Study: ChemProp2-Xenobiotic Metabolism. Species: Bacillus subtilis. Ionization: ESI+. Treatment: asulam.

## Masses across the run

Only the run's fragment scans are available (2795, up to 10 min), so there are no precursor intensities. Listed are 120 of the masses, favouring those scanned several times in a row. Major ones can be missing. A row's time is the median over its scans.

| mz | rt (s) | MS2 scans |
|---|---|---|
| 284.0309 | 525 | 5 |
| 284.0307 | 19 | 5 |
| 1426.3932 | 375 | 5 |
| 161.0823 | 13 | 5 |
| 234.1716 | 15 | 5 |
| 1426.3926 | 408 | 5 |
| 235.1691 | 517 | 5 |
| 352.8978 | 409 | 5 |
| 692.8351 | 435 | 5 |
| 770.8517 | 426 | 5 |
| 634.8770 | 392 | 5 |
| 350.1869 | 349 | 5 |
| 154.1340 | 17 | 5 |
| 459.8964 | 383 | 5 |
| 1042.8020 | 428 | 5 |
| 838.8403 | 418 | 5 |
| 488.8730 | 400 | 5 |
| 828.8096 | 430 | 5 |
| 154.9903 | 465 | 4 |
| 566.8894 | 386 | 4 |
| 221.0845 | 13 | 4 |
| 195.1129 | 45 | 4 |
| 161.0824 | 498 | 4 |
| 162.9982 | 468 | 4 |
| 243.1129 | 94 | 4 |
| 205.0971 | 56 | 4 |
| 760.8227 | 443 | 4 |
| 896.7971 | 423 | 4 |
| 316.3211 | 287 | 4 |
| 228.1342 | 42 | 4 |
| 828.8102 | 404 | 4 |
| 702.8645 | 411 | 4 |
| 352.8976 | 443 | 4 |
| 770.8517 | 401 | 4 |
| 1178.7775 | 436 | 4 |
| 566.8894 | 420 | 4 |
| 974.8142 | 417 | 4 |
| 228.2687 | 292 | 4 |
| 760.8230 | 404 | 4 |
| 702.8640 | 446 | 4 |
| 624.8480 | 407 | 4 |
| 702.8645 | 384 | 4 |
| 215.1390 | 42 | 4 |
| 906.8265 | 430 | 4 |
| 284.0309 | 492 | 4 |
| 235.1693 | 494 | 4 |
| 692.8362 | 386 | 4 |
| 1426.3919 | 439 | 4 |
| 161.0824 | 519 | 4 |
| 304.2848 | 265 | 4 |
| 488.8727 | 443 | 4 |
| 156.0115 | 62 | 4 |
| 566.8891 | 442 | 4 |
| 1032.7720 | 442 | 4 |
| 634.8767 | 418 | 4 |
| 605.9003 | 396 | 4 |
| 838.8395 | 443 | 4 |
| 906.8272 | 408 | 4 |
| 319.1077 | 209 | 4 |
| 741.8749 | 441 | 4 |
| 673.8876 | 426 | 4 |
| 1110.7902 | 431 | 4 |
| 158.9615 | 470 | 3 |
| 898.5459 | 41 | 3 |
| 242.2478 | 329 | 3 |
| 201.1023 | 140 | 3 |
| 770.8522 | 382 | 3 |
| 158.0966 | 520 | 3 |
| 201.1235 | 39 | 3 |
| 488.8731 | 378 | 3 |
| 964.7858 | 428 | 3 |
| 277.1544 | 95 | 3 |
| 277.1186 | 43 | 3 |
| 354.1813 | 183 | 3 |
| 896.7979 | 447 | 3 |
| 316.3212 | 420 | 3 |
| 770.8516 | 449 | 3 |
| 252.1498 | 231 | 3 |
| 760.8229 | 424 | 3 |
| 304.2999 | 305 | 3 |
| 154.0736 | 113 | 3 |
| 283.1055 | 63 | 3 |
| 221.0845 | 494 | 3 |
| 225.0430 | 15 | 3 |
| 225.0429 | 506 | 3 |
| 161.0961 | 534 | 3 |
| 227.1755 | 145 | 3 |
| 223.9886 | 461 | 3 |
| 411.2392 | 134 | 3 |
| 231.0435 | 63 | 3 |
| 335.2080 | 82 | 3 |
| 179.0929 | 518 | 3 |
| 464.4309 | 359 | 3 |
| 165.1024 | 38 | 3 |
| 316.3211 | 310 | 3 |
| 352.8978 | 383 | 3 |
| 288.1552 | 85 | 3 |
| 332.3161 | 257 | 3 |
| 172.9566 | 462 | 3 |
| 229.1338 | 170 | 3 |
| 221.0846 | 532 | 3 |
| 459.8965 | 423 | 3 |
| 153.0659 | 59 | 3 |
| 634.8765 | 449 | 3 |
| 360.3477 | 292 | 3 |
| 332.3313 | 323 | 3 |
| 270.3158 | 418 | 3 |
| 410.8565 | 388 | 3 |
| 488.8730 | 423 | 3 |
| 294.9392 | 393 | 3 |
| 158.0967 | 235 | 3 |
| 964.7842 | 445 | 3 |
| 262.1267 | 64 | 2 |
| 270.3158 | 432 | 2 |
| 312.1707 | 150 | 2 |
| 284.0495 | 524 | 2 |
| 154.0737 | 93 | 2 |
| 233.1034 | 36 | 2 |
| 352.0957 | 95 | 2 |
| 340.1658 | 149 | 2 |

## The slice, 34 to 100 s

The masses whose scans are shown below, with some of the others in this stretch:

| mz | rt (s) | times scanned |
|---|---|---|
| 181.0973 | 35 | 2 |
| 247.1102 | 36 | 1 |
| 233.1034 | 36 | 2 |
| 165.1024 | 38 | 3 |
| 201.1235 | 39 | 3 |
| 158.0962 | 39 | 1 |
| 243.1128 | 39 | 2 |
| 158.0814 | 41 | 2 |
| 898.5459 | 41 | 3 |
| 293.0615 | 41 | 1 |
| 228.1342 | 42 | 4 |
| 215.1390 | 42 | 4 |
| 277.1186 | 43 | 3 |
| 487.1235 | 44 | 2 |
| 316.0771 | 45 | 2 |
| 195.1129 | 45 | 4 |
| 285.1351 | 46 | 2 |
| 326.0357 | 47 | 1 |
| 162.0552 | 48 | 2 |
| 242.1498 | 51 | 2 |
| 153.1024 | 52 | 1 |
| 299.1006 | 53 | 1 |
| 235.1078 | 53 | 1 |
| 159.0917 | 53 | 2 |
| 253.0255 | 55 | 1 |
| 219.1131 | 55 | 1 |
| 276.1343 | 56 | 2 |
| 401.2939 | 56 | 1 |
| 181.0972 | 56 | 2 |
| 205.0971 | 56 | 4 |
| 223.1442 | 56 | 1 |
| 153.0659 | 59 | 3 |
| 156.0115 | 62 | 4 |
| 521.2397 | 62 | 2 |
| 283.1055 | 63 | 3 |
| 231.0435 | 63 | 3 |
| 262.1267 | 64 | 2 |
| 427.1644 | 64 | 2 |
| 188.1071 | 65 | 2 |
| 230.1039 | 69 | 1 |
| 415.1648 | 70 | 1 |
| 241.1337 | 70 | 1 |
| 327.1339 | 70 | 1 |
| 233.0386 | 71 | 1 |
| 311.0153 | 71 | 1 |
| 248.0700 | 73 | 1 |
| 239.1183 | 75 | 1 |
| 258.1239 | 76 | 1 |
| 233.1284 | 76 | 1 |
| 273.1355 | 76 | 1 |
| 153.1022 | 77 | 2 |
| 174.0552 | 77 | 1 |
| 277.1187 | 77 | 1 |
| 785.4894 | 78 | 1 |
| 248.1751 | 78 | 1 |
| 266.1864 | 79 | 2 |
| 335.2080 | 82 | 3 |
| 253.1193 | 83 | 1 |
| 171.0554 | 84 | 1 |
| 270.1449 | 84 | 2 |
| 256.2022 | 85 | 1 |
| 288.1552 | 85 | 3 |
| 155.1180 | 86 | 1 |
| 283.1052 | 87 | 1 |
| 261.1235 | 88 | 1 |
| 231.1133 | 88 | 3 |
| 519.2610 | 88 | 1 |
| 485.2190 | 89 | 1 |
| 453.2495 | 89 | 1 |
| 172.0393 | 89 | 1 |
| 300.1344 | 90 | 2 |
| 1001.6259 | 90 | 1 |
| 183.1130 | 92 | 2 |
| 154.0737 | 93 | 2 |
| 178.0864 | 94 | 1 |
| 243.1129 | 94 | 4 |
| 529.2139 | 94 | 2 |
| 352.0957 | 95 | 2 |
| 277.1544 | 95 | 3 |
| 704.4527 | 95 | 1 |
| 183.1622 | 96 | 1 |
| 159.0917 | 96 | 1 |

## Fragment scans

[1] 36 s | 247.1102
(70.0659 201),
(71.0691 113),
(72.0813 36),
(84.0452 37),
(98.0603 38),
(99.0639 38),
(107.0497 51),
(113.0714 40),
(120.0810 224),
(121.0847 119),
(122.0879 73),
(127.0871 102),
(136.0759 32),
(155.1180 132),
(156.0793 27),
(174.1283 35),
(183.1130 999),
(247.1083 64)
Low-mass fragments fit 155.1180 C8H15N2O+, 127.0871 C6H11N2O+, 107.0497 C7H7O+.

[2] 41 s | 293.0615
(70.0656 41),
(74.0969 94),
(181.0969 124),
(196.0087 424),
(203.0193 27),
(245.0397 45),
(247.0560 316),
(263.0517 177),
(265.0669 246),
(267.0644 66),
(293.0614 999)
Formula only (level 4): ion C9H13N2O9+; adduct uncertain.
Fragment ions:
293.0614 = C9H13N2O9+ (precursor)
265.0669 = C8H13N2O8+ (loss of CO)
263.0517 = C8H11N2O8+ (loss of CH2O)
247.0560 = C8H11N2O7+ (loss of CH2O2)
203.0193 = C7H7O7+ (loss of C2H6N2O2)
196.0087 = C4H6NO8+ (loss of C5H7NO)
70.0656 = C4H8N+

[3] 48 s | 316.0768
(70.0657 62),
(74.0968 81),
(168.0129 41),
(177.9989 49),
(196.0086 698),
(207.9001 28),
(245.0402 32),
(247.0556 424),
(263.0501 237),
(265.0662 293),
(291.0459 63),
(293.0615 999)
Low-mass fragments fit 74.0968 C4H12N+, 70.0657 C4H8N+.

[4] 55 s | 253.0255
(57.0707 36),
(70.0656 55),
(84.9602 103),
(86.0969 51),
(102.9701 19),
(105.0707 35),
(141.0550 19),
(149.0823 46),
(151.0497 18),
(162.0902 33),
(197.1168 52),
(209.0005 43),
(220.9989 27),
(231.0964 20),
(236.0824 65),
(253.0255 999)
C8H10N2O4S, seen as [M+Na]+; assigned to Asulam, COC(=O)NS(=O)(=O)c1ccc(N)cc1. This ion alone may not settle the call. Confidence 0.90.
Fragment ions:
253.0255 = C8H10N2NaO4S+ (precursor)
220.9989 = C7H6N2NaO3S+ (loss of CH4O)
209.0005 = C6H6N2NaO3S+ (loss of C2H4O)
151.0497 = C7H7N2O2+ (loss of CH3NaO2S)
141.0550 = C7H9O3+ (loss of CHN2NaOS)
105.0707 = C8H9+ (loss of HN2NaO4S)
70.0656 = C4H8N+ (loss of C4H2NNaO4S)
57.0707 = C4H9+ (loss of C4HN2NaO4S)

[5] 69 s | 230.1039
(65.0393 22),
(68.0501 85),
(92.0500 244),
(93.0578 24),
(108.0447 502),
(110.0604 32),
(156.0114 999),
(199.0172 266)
Ion C10H17N2O2S+, likely [M+H]+ of C10H16N2O2S; structure open. What was isolated is the M+1 isotope of that ion. Confidence 0.81.

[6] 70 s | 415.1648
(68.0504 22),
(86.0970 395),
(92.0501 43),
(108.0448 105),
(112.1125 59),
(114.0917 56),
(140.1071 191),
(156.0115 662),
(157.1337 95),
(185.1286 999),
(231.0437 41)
Ion C17H27N4O6S+, likely [M+H]+ of C17H26N4O6S; structure open. Confidence 0.89.
Fragment ions:
231.0437 = C8H11N2O4S+ (loss of C9H16N2O2)
185.1286 = C9H17N2O2+
157.1337 = C8H17N2O+
156.0115 = C6H6NO2S+
140.1071 = C8H14NO+
114.0917 = C6H12NO+
112.1125 = C7H14N+
108.0448 = C6H6NO+
92.0501 = C6H6N+
86.0970 = C5H12N+

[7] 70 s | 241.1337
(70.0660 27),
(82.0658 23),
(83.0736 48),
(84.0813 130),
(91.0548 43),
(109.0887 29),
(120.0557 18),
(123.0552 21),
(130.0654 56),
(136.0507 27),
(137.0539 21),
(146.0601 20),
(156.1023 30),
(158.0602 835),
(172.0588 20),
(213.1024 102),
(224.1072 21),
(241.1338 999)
Ion C15H17N2O+, likely [M+H]+ of C15H16N2O; structure open. Confidence 0.72.
Fragment ions:
241.1338 = C15H17N2O+ (precursor)
213.1024 = C13H13N2O+ (loss of C2H4)
158.0602 = C10H8NO+ (loss of C5H9N)
130.0654 = C9H8N+ (loss of C6H9NO)
91.0548 = C7H7+ (loss of C8H10N2O)
84.0813 = C5H10N+ (loss of C10H7NO)

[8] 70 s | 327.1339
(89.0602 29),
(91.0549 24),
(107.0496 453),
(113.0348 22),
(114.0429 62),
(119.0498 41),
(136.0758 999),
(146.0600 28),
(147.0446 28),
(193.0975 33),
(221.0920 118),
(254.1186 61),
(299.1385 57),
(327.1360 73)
[M+H]+ of C18H18N2O4; probably O=C1NC(Cc2ccc(O)cc2)C(=O)NC1Cc1ccc(O)cc1 or a near isomer. Confidence 0.79. Likely class: Carboxylic acids and derivatives.
Fragment ions:
327.1360 = C18H19N2O4+ (precursor)
254.1186 = C16H16NO2+ (loss of C2H3NO2)
221.0920 = C11H13N2O3+ (loss of C7H6O)
136.0758 = C8H10NO+ (loss of C10H9NO3)
119.0498 = C8H7O+
107.0496 = C7H7O+

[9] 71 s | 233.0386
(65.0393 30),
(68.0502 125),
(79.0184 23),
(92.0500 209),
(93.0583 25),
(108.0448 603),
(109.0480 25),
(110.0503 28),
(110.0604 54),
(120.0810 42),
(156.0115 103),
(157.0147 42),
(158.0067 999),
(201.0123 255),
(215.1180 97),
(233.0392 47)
Precursor loses CH4O to 201.0123, C2H5NO2 to 158.0067. Low-mass fragments fit 108.0448 C6H6NO+, 92.0500 C6H6N+. Formula candidates: C11H9N2O2S+ 0.35.

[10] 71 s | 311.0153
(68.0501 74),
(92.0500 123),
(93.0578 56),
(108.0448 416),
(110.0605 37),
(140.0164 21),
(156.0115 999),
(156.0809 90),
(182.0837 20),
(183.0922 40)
The ion is C12H11N2O4S2+. Confidence 0.92.
Fragment ions:
156.0809 = C11H10N+ (loss of CHNO4S2)
156.0115 = C6H6NO2S+ (loss of C6H5NO2S)
108.0448 = C6H6NO+
92.0500 = C6H6N+
68.0501 = C4H6N+

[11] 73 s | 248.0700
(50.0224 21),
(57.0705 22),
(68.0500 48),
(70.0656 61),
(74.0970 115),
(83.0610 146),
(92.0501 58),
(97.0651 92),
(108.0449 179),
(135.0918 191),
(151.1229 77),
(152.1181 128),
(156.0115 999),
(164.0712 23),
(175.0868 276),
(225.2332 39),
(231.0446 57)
C8H10N2O4S, seen as [M+NH4]+; assigned to Asulam, COC(=O)NS(=O)(=O)c1ccc(N)cc1. Confidence 0.91. Likely class: Benzene and substituted derivatives.
Chance of each structure for C8H10N2O4S [M+NH4]+:
Asulam, COC(=O)NS(=O)(=O)c1ccc(N)cc1 0.91
not listed 0.09
Fragment ions:
231.0446 = C8H11N2O4S+ (loss of NH3)
156.0115 = C6H6NO2S+ (loss of C2H8N2O2)
152.1181 = C8H14N3+ (loss of O4S)
135.0918 = C8H11N2+ (loss of H3NO4S)
108.0449 = C6H6NO+ (loss of C2H8N2O3S)
97.0651 = C6H9O+ (loss of C2H5N3O3S)
92.0501 = C6H6N+ (loss of C2H8N2O4S)
83.0610 = C4H7N2+ (loss of C4H7NO4S)
74.0970 = C4H12N+ (loss of C4H2N2O4S)
70.0656 = C4H8N+ (loss of C4H6N2O4S)
68.0500 = C4H6N+ (loss of C4H8N2O4S)

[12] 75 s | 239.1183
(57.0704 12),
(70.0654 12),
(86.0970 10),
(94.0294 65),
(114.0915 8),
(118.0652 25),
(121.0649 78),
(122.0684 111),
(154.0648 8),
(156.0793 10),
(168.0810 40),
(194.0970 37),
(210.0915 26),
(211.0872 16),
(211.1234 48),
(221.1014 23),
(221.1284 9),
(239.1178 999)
Precursor loses CO to 211.1234, C2H4 to 211.0872, CH3NO to 194.0970. Low-mass fragments fit 121.0649 C8H9O+, 118.0652 C8H8N+, 114.0915 C6H12NO+, 94.0294 C5H4NO+, 86.0970 C5H12N+, 70.0654 C4H8N+, 57.0704 C4H9+.

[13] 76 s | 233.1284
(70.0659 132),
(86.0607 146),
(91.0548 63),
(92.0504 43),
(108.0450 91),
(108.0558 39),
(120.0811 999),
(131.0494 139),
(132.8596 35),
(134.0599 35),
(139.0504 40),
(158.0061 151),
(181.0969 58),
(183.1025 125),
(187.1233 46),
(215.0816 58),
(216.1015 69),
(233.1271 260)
Ion C13H17N2O2+, likely [M+H]+ of C13H16N2O2; structure open. Confidence 0.82.
Chance of each structure for C13H16N2O2 [M+H]+:
NC(Cc1ccccc1)C(=O)N1CCCC1=O (in silico) 0.09
3-benzyl-1,6-dimethylpiperazine-2,5-dione, CC1C(=O)NC(Cc2ccccc2)C(=O)N1C 0.04
not listed 0.87
Fragment ions:
233.1271 = C13H17N2O2+ (precursor)
216.1015 = C13H14NO2+ (loss of NH3)
187.1233 = C12H15N2+ (loss of CH2O2)
181.0969 = C9H13N2O2+ (loss of C4H4)
139.0504 = C6H7N2O2+ (loss of C7H10)
131.0494 = C9H7O+ (loss of C4H10N2O)
120.0811 = C8H10N+ (loss of C5H7NO2)
108.0450 = C6H6NO+ (loss of C7H11NO)
92.0504 = C6H6N+ (loss of C7H11NO2)
91.0548 = C7H7+ (loss of C6H10N2O2)
86.0607 = C4H8NO+ (loss of C9H9NO)
70.0659 = C4H8N+ (loss of C9H9NO2)

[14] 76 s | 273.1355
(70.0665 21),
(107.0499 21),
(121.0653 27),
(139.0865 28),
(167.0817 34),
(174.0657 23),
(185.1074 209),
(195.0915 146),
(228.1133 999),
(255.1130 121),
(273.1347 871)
Precursor loses CH3NO to 228.1133. Formula candidates: C14H17N4O2+ 0.22.

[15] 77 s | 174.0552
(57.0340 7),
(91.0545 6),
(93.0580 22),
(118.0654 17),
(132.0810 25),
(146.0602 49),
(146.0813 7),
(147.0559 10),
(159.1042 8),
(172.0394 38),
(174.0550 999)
The ion is C10H8NO2+.

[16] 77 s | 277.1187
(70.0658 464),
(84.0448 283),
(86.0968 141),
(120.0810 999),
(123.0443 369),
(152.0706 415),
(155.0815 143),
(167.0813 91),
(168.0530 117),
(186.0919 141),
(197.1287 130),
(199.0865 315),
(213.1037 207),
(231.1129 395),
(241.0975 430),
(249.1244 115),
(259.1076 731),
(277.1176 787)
Tentatively JS-3, O=C1NC(Cc2ccc(O)c(O)c2)C(=O)N2CCCC12 or a related isomer (C14H16N2O4, [M+H]+). Confidence 0.51.
Chance of each structure for C14H16N2O4 [M+H]+:
JS-3, O=C1NC(Cc2ccc(O)c(O)c2)C(=O)N2CCCC12 0.29
not listed 0.71
Fragment ions:
277.1176 = C14H17N2O4+ (precursor)
259.1076 = C14H15N2O3+ (loss of H2O)
249.1244 = C13H17N2O3+ (loss of CO)
241.0975 = C14H13N2O2+ (loss of 2 H2O)
231.1129 = C13H15N2O2+ (loss of CH2O2)
199.0865 = C12H11N2O+ (loss of C2H6O3)
186.0919 = C12H12NO+ (loss of C2H5NO3)
168.0530 = C7H8N2O3+•
167.0813 = C8H11N2O2+ (loss of C6H6O2)
155.0815 = C7H11N2O2+ (loss of C7H6O2)
152.0706 = C8H10NO2+ (loss of C6H7NO2)
123.0443 = C7H7O2+ (loss of C7H10N2O2)
120.0810 = C8H10N+ (loss of C6H7NO4)
86.0968 = C5H12N+ (loss of C9H5NO4)
84.0448 = C4H6NO+ (loss of C10H11NO3)
70.0658 = C4H8N+

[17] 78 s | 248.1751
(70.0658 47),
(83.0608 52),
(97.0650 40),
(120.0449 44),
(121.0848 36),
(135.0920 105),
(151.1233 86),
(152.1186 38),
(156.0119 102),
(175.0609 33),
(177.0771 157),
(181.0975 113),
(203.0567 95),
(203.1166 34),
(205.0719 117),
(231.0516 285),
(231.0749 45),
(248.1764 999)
Precursor loses C2H7N to 203.1166. Low-mass fragments fit 152.1186 C8H14N3+, 151.1233 C9H15N2+, 135.0920 C8H11N2+, 97.0650 C6H9O+, 83.0608 C4H7N2+.

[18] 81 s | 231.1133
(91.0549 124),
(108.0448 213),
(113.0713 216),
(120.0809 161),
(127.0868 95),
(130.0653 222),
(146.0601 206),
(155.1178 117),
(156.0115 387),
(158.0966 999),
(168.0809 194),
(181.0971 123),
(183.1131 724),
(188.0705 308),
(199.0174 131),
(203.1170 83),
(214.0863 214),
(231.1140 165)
[M+H]+ of C13H14N2O2; probably Tetrahydroharman-3-carboxylic acid, CC1NC(C(=O)O)Cc2c1[nH]c1ccccc21 or a near isomer. Confidence 0.80.
Chance of each structure for C13H14N2O2 [M+H]+:
Tetrahydroharman-3-carboxylic acid, CC1NC(C(=O)O)Cc2c1[nH]c1ccccc21 0.39
not listed 0.61
Fragment ions:
231.1140 = C13H15N2O2+ (precursor)
214.0863 = C13H12NO2+ (loss of NH3)
188.0705 = C11H10NO2+ (loss of C2H5N)
181.0971 = C9H13N2O2+ (loss of C4H2)
168.0809 = C12H10N+ (loss of CH5NO2)
158.0966 = C11H12N+ (loss of C2H3NO2)
146.0601 = C9H8NO+ (loss of C4H7NO)
130.0653 = C9H8N+ (loss of C4H7NO2)
127.0868 = C6H11N2O+ (loss of C7H4O)
120.0809 = C8H10N+ (loss of C5H5NO2)
113.0713 = C5H9N2O+ (loss of C8H6O)
108.0448 = C6H6NO+ (loss of C7H9NO)
91.0549 = C7H7+ (loss of C6H8N2O2)

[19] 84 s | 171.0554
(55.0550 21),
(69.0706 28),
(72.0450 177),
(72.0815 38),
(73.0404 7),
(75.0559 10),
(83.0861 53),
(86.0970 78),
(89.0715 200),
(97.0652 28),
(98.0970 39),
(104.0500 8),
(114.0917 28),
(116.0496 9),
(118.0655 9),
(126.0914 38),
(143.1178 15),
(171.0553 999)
The ion is C10H7N2O+. This ion alone may not settle the call.

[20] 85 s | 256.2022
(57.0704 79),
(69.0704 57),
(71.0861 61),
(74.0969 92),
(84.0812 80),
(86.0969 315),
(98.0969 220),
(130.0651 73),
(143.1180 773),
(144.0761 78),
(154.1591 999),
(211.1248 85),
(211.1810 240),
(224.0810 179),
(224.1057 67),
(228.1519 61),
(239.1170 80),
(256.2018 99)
The ion is C13H26N3O2+. Confidence 0.93.
Fragment ions:
256.2018 = C13H26N3O2+ (precursor)
211.1810 = C12H23N2O+ (loss of CH3NO)
154.1591 = C10H20N+ (loss of C3H6N2O2)
144.0761 = C5H10N3O2+ (loss of C8H16)
143.1180 = C7H15N2O+ (loss of C6H11NO)
130.0651 = C9H8N+
98.0969 = C6H12N+ (loss of C7H14N2O2)
86.0969 = C5H12N+ (loss of C8H14N2O2)
84.0812 = C5H10N+ (loss of C8H16N2O2)
74.0969 = C4H12N+ (loss of C9H14N2O2)
71.0861 = C5H11+ (loss of C8H15N3O2)
69.0704 = C5H9+ (loss of C8H17N3O2)
57.0704 = C4H9+ (loss of C9H17N3O2)

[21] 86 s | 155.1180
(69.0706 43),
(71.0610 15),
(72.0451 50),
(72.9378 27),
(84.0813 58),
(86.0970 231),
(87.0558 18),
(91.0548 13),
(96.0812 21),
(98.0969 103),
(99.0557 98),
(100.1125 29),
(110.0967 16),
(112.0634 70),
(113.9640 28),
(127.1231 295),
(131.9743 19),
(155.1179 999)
Ion C8H15N2O+, likely [M+H]+ of C8H14N2O; structure open. Confidence 0.75.
Fragment ions:
155.1179 = C8H15N2O+ (precursor)
127.1231 = C7H15N2+ (loss of CO)
110.0967 = C7H12N+ (loss of CH3NO)
100.1125 = C6H14N+ (loss of C2HNO)
99.0557 = C4H7N2O+ (loss of C4H8)
98.0969 = C6H12N+ (loss of C2H3NO)
96.0812 = C6H10N+ (loss of C2H5NO)
91.0548 = C7H7+
87.0558 = C3H7N2O+ (loss of C5H8)
86.0970 = C5H12N+ (loss of C3H3NO)
84.0813 = C5H10N+ (loss of C3H5NO)
72.0451 = C3H6NO+ (loss of C5H9N)
71.0610 = C3H7N2+ (loss of C5H8O)
69.0706 = C5H9+ (loss of C3H6N2O)

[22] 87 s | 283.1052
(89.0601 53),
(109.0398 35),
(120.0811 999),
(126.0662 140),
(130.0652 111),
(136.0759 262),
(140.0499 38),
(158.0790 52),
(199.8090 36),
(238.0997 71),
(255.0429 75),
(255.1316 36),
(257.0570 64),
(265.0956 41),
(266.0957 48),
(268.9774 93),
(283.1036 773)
Low-mass fragments fit 136.0759 C8H10NO+, 130.0652 C9H8N+, 126.0662 C5H8N3O+, 120.0811 C8H10N+, 89.0601 C4H9O2+. Commonly read as 136.0759 (tyrosine immonium), 120.0811 (phenylalanine immonium), though other structures fit.

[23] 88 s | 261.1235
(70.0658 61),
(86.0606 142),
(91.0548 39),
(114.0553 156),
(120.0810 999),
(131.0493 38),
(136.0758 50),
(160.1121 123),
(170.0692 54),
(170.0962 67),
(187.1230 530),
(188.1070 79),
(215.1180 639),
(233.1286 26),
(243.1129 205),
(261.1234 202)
[M+H]+ of C14H16N2O3; probably cyclo(-L-Phe-D-6-Hyp), O=C1C(Cc2ccccc2)N=C(O)C2(O)CCCN12 or a near isomer. Confidence 0.73. Likely class: Carboxylic acids and derivatives.
Fragment ions:
261.1234 = C14H17N2O3+ (precursor)
243.1129 = C14H15N2O2+ (loss of H2O)
215.1180 = C13H15N2O+ (loss of CH2O2)
188.1070 = C12H14NO+ (loss of C2H3NO2)
187.1230 = C12H15N2+ (loss of C2H2O3)
170.0962 = C12H12N+ (loss of C2H5NO3)
160.1121 = C11H14N+ (loss of C3H3NO3)
136.0758 = C8H10NO+ (loss of C6H7NO2)
120.0810 = C8H10N+ (loss of C6H7NO3)
114.0553 = C5H8NO2+ (loss of C9H9NO)
86.0606 = C4H8NO+ (loss of C10H9NO2)
70.0658 = C4H8N+ (loss of C10H9NO3)

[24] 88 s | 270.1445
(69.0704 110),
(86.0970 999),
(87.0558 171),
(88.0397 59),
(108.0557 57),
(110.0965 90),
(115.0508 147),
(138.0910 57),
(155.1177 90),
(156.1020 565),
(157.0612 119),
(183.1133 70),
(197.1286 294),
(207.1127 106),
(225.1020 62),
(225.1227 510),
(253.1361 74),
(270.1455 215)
Best ion formula, uncertain: C12H20N3O4+. Confidence 0.89. Likely class: Carboxylic acids and derivatives.
Fragment ions:
270.1455 = C12H20N3O4+ (precursor)
207.1127 = C11H15N2O2+ (loss of CH5NO2)
197.1286 = C10H17N2O2+ (loss of C2H3NO2)
183.1133 = C9H15N2O2+ (loss of C3H5NO2)
157.0612 = C6H9N2O3+ (loss of C6H11NO)
156.1020 = C8H14NO2+ (loss of C4H6N2O2)
155.1177 = C8H15N2O+ (loss of C4H5NO3)
138.0910 = C8H12NO+ (loss of C4H8N2O3)
115.0508 = C4H7N2O2+ (loss of C8H13NO2)
110.0965 = C7H12N+ (loss of C5H8N2O4)
108.0557 = C5H6N3+ (loss of C7H14O4)
88.0397 = C3H6NO2+ (loss of C9H14N2O2)
87.0558 = C3H7N2O+ (loss of C9H13NO3)
86.0970 = C5H12N+ (loss of C7H8N2O4)
69.0704 = C5H9+

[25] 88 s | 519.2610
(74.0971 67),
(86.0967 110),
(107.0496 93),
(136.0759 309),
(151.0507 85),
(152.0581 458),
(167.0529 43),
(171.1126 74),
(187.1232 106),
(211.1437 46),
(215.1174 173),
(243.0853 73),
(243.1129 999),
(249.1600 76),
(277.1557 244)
Best ion formula, uncertain: C29H35N4O5+. Confidence 0.51.
Fragment ions:
277.1557 = C15H21N2O3+
249.1600 = C14H21N2O2+
243.1129 = C14H15N2O2+
215.1174 = C13H15N2O+
211.1437 = C11H19N2O2+
187.1232 = C12H15N2+
171.1126 = C8H15N2O2+
152.0581 = C7H8N2O2+•
151.0507 = C7H7N2O2+
136.0759 = C8H10NO+
107.0496 = C7H7O+
86.0967 = C5H12N+
74.0971 = C4H12N+

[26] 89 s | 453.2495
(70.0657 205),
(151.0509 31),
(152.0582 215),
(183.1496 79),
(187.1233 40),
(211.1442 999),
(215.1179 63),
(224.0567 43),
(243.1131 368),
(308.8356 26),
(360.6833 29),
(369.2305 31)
Best ion formula, uncertain: C25H33N4O4+. Confidence 0.77.
Fragment ions:
243.1131 = C14H15N2O2+
215.1179 = C13H15N2O+
211.1442 = C11H19N2O2+
183.1496 = C10H19N2O+
152.0582 = C7H8N2O2+•
70.0657 = C4H8N+

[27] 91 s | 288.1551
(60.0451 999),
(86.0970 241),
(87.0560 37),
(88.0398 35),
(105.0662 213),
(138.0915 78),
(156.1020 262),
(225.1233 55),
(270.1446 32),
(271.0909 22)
Best ion formula, uncertain: C12H22N3O5+. This ion alone may not settle the call. Confidence 0.78.
Fragment ions:
225.1233 = C11H17N2O3+ (loss of CH5NO2)
156.1020 = C8H14NO2+ (loss of C4H8N2O3)
138.0915 = C8H12NO+ (loss of C4H10N2O4)
105.0662 = C3H9N2O2+ (loss of C9H13NO3)
86.0970 = C5H12N+
60.0451 = C2H6NO+

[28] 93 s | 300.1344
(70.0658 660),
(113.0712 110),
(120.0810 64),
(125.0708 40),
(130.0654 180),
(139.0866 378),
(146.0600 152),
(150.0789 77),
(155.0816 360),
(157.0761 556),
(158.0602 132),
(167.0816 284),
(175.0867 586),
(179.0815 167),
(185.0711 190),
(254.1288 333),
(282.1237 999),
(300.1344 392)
Tentatively O=C1C2CC3(O)c4ccccc4NC3N2C(=O)C2CCCN12 or a related isomer (C16H17N3O3, [M+H]+). Confidence 0.53. Likely class: Indoles and derivatives.
Fragment ions:
300.1344 = C16H18N3O3+ (precursor)
282.1237 = C16H16N3O2+ (loss of H2O)
254.1288 = C15H16N3O+ (loss of CH2O2)
185.0711 = C11H9N2O+ (loss of C5H9NO2)
179.0815 = C9H11N2O2+ (loss of C7H7NO)
175.0867 = C10H11N2O+ (loss of C6H7NO2)
167.0816 = C8H11N2O2+ (loss of C8H7NO)
158.0602 = C10H8NO+ (loss of C6H10N2O2)
157.0761 = C10H9N2+ (loss of C6H9NO3)
155.0816 = C7H11N2O2+ (loss of C9H7NO)
146.0600 = C9H8NO+ (loss of C7H10N2O2)
139.0866 = C7H11N2O+ (loss of C9H7NO2)
130.0654 = C9H8N+ (loss of C7H10N2O3)
125.0708 = C6H9N2O+ (loss of C10H9NO2)
120.0810 = C8H10N+ (loss of C8H8N2O3)
113.0712 = C5H9N2O+ (loss of C11H9NO2)
70.0658 = C4H8N+

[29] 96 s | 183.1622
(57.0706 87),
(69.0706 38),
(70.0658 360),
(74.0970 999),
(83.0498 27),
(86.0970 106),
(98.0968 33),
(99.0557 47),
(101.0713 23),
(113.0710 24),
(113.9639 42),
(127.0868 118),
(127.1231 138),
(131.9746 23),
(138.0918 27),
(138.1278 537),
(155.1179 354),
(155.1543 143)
Low-mass fragments fit 155.1543 C9H19N2+, 138.1278 C9H16N+, 127.1231 C7H15N2+, 86.0970 C5H12N+, 74.0970 C4H12N+.

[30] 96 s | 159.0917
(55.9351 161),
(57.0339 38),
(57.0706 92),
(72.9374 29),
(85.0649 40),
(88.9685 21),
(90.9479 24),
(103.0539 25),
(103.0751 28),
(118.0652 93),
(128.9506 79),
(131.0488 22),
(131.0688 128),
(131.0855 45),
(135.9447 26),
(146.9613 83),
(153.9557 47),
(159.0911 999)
Best ion formula, uncertain: C10H11N2+. This spectrum alone may not be enough to confirm it.

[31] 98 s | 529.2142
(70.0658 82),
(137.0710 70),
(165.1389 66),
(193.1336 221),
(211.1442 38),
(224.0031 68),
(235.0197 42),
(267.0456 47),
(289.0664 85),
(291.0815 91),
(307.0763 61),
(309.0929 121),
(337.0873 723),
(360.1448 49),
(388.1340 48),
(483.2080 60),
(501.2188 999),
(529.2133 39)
Formula only (level 4): C23H33FN4O7S, [M+H]+.
Fragment ions:
529.2133 = C23H34FN4O7S+ (precursor)
501.2188 = C22H34FN4O6S+ (loss of CO)
483.2080 = C22H32FN4O5S+ (loss of CH2O2)
388.1340 = C16H23FN3O5S+ (loss of C7H11NO2)
360.1448 = C19H22NO6+ (loss of C4H12FN3OS)
309.0929 = C11H18FN2O5S+
307.0763 = C11H16FN2O5S+
291.0815 = C11H16FN2O4S+
224.0031 = C6H7FNO5S+
193.1336 = C11H17N2O+
165.1389 = C10H17N2+
137.0710 = C7H9N2O+
70.0658 = C4H8N+

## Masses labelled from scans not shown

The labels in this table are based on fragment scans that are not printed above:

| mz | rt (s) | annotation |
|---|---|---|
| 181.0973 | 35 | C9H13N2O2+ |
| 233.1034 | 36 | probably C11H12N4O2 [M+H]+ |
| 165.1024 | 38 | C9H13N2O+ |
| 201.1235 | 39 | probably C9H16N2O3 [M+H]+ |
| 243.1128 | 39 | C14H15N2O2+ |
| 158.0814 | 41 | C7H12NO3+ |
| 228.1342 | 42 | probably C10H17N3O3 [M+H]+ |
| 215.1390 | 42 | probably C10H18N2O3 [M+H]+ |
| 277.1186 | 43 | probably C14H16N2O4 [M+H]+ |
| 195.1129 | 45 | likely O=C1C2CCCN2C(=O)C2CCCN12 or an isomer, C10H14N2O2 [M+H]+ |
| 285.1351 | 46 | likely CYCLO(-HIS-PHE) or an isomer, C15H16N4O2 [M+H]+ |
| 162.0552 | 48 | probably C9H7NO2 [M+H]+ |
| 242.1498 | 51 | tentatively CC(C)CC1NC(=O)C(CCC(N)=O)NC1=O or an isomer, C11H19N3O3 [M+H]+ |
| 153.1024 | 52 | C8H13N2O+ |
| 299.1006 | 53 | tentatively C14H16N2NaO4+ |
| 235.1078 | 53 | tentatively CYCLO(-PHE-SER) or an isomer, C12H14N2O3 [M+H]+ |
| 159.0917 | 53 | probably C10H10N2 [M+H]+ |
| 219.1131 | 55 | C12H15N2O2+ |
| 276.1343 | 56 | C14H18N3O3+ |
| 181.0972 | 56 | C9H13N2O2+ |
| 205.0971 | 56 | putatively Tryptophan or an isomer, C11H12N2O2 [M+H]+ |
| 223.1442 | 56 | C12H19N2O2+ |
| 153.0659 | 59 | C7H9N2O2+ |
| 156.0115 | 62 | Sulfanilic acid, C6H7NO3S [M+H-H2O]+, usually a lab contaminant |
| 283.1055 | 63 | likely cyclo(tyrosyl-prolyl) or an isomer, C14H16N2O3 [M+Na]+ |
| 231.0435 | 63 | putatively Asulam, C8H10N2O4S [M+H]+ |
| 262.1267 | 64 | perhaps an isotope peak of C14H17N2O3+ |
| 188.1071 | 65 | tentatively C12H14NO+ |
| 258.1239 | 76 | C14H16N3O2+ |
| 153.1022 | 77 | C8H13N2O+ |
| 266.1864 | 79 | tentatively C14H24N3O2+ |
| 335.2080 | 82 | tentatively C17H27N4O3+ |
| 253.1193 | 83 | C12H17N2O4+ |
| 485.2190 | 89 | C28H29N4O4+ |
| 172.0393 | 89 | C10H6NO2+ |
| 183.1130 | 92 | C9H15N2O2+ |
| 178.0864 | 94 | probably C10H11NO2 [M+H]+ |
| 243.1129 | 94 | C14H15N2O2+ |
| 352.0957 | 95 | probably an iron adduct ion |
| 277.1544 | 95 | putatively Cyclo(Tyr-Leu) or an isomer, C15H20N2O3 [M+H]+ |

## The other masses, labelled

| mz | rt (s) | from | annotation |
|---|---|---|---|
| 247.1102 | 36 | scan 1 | not assigned |
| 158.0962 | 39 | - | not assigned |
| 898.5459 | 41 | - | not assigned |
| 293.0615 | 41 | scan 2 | C9H13N2O9+ |
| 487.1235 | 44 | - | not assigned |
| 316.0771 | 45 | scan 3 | not assigned |
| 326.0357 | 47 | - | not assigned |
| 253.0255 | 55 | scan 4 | likely Asulam, C8H10N2O4S [M+Na]+ |
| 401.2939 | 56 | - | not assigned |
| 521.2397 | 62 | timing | probably [2M+H]+ of the molecule that gives 283.1055 (likely cyclo(tyrosyl-prolyl) or an isomer) |
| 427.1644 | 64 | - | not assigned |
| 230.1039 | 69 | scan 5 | perhaps an isotope peak of C10H17N2O2S+ |
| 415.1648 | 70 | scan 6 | probably C17H26N4O6S [M+H]+ |
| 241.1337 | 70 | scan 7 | probably C15H16N2O [M+H]+ |
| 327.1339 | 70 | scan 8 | likely O=C1NC(Cc2ccc(O)cc2)C(=O)NC1Cc1ccc(O)cc1 or an isomer, C18H18N2O4 [M+H]+ |
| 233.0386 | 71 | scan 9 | not assigned |
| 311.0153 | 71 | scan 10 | C12H11N2O4S2+ |
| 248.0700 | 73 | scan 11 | Asulam, C8H10N2O4S [M+NH4]+ |
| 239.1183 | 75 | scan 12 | not assigned |
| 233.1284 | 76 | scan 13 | probably C13H16N2O2 [M+H]+ |
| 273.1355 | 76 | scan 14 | not assigned |
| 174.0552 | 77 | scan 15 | probably C10H8NO2+ |
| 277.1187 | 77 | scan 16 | tentatively JS-3 or an isomer, C14H16N2O4 [M+H]+ |
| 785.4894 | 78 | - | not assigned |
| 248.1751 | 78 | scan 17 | not assigned |
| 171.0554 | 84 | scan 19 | probably C10H7N2O+ |
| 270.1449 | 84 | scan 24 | tentatively C12H20N3O4+ |
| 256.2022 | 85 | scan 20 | C13H26N3O2+ |
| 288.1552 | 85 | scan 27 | tentatively C12H22N3O5+ |
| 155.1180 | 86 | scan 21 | probably C8H14N2O [M+H]+ |
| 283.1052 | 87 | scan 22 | not assigned |
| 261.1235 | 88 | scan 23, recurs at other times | likely cyclo(-L-Phe-D-6-Hyp) or an isomer, C14H16N2O3 [M+H]+ (perhaps background, or a peak's tail) |
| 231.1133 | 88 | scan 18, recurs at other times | likely Tetrahydroharman-3-carboxylic acid or an isomer, C13H14N2O2 [M+H]+ (perhaps background, or a peak's tail) |
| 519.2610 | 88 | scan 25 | tentatively C29H35N4O5+ |
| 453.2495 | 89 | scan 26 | tentatively C25H33N4O4+ |
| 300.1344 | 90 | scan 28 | tentatively O=C1C2CC3(O)c4ccccc4NC3N2C(=O)C2CCCN12 or an isomer, C16H17N3O3 [M+H]+ |
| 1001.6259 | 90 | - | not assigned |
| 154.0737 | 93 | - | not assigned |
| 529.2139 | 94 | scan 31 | probably C23H33FN4O7S [M+H]+ |
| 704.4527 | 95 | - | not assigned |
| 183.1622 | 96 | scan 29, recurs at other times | not assigned (perhaps background, or a peak's tail) |
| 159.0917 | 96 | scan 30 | tentatively C10H11N2+ |

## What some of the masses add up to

- At 63 s, 2 masses probably come from one molecule, likely cyclo(tyrosyl-prolyl) or an isomer (C14H16N2O3): 283.1055 [M+Na]+ and 521.2397 [2M+H]+.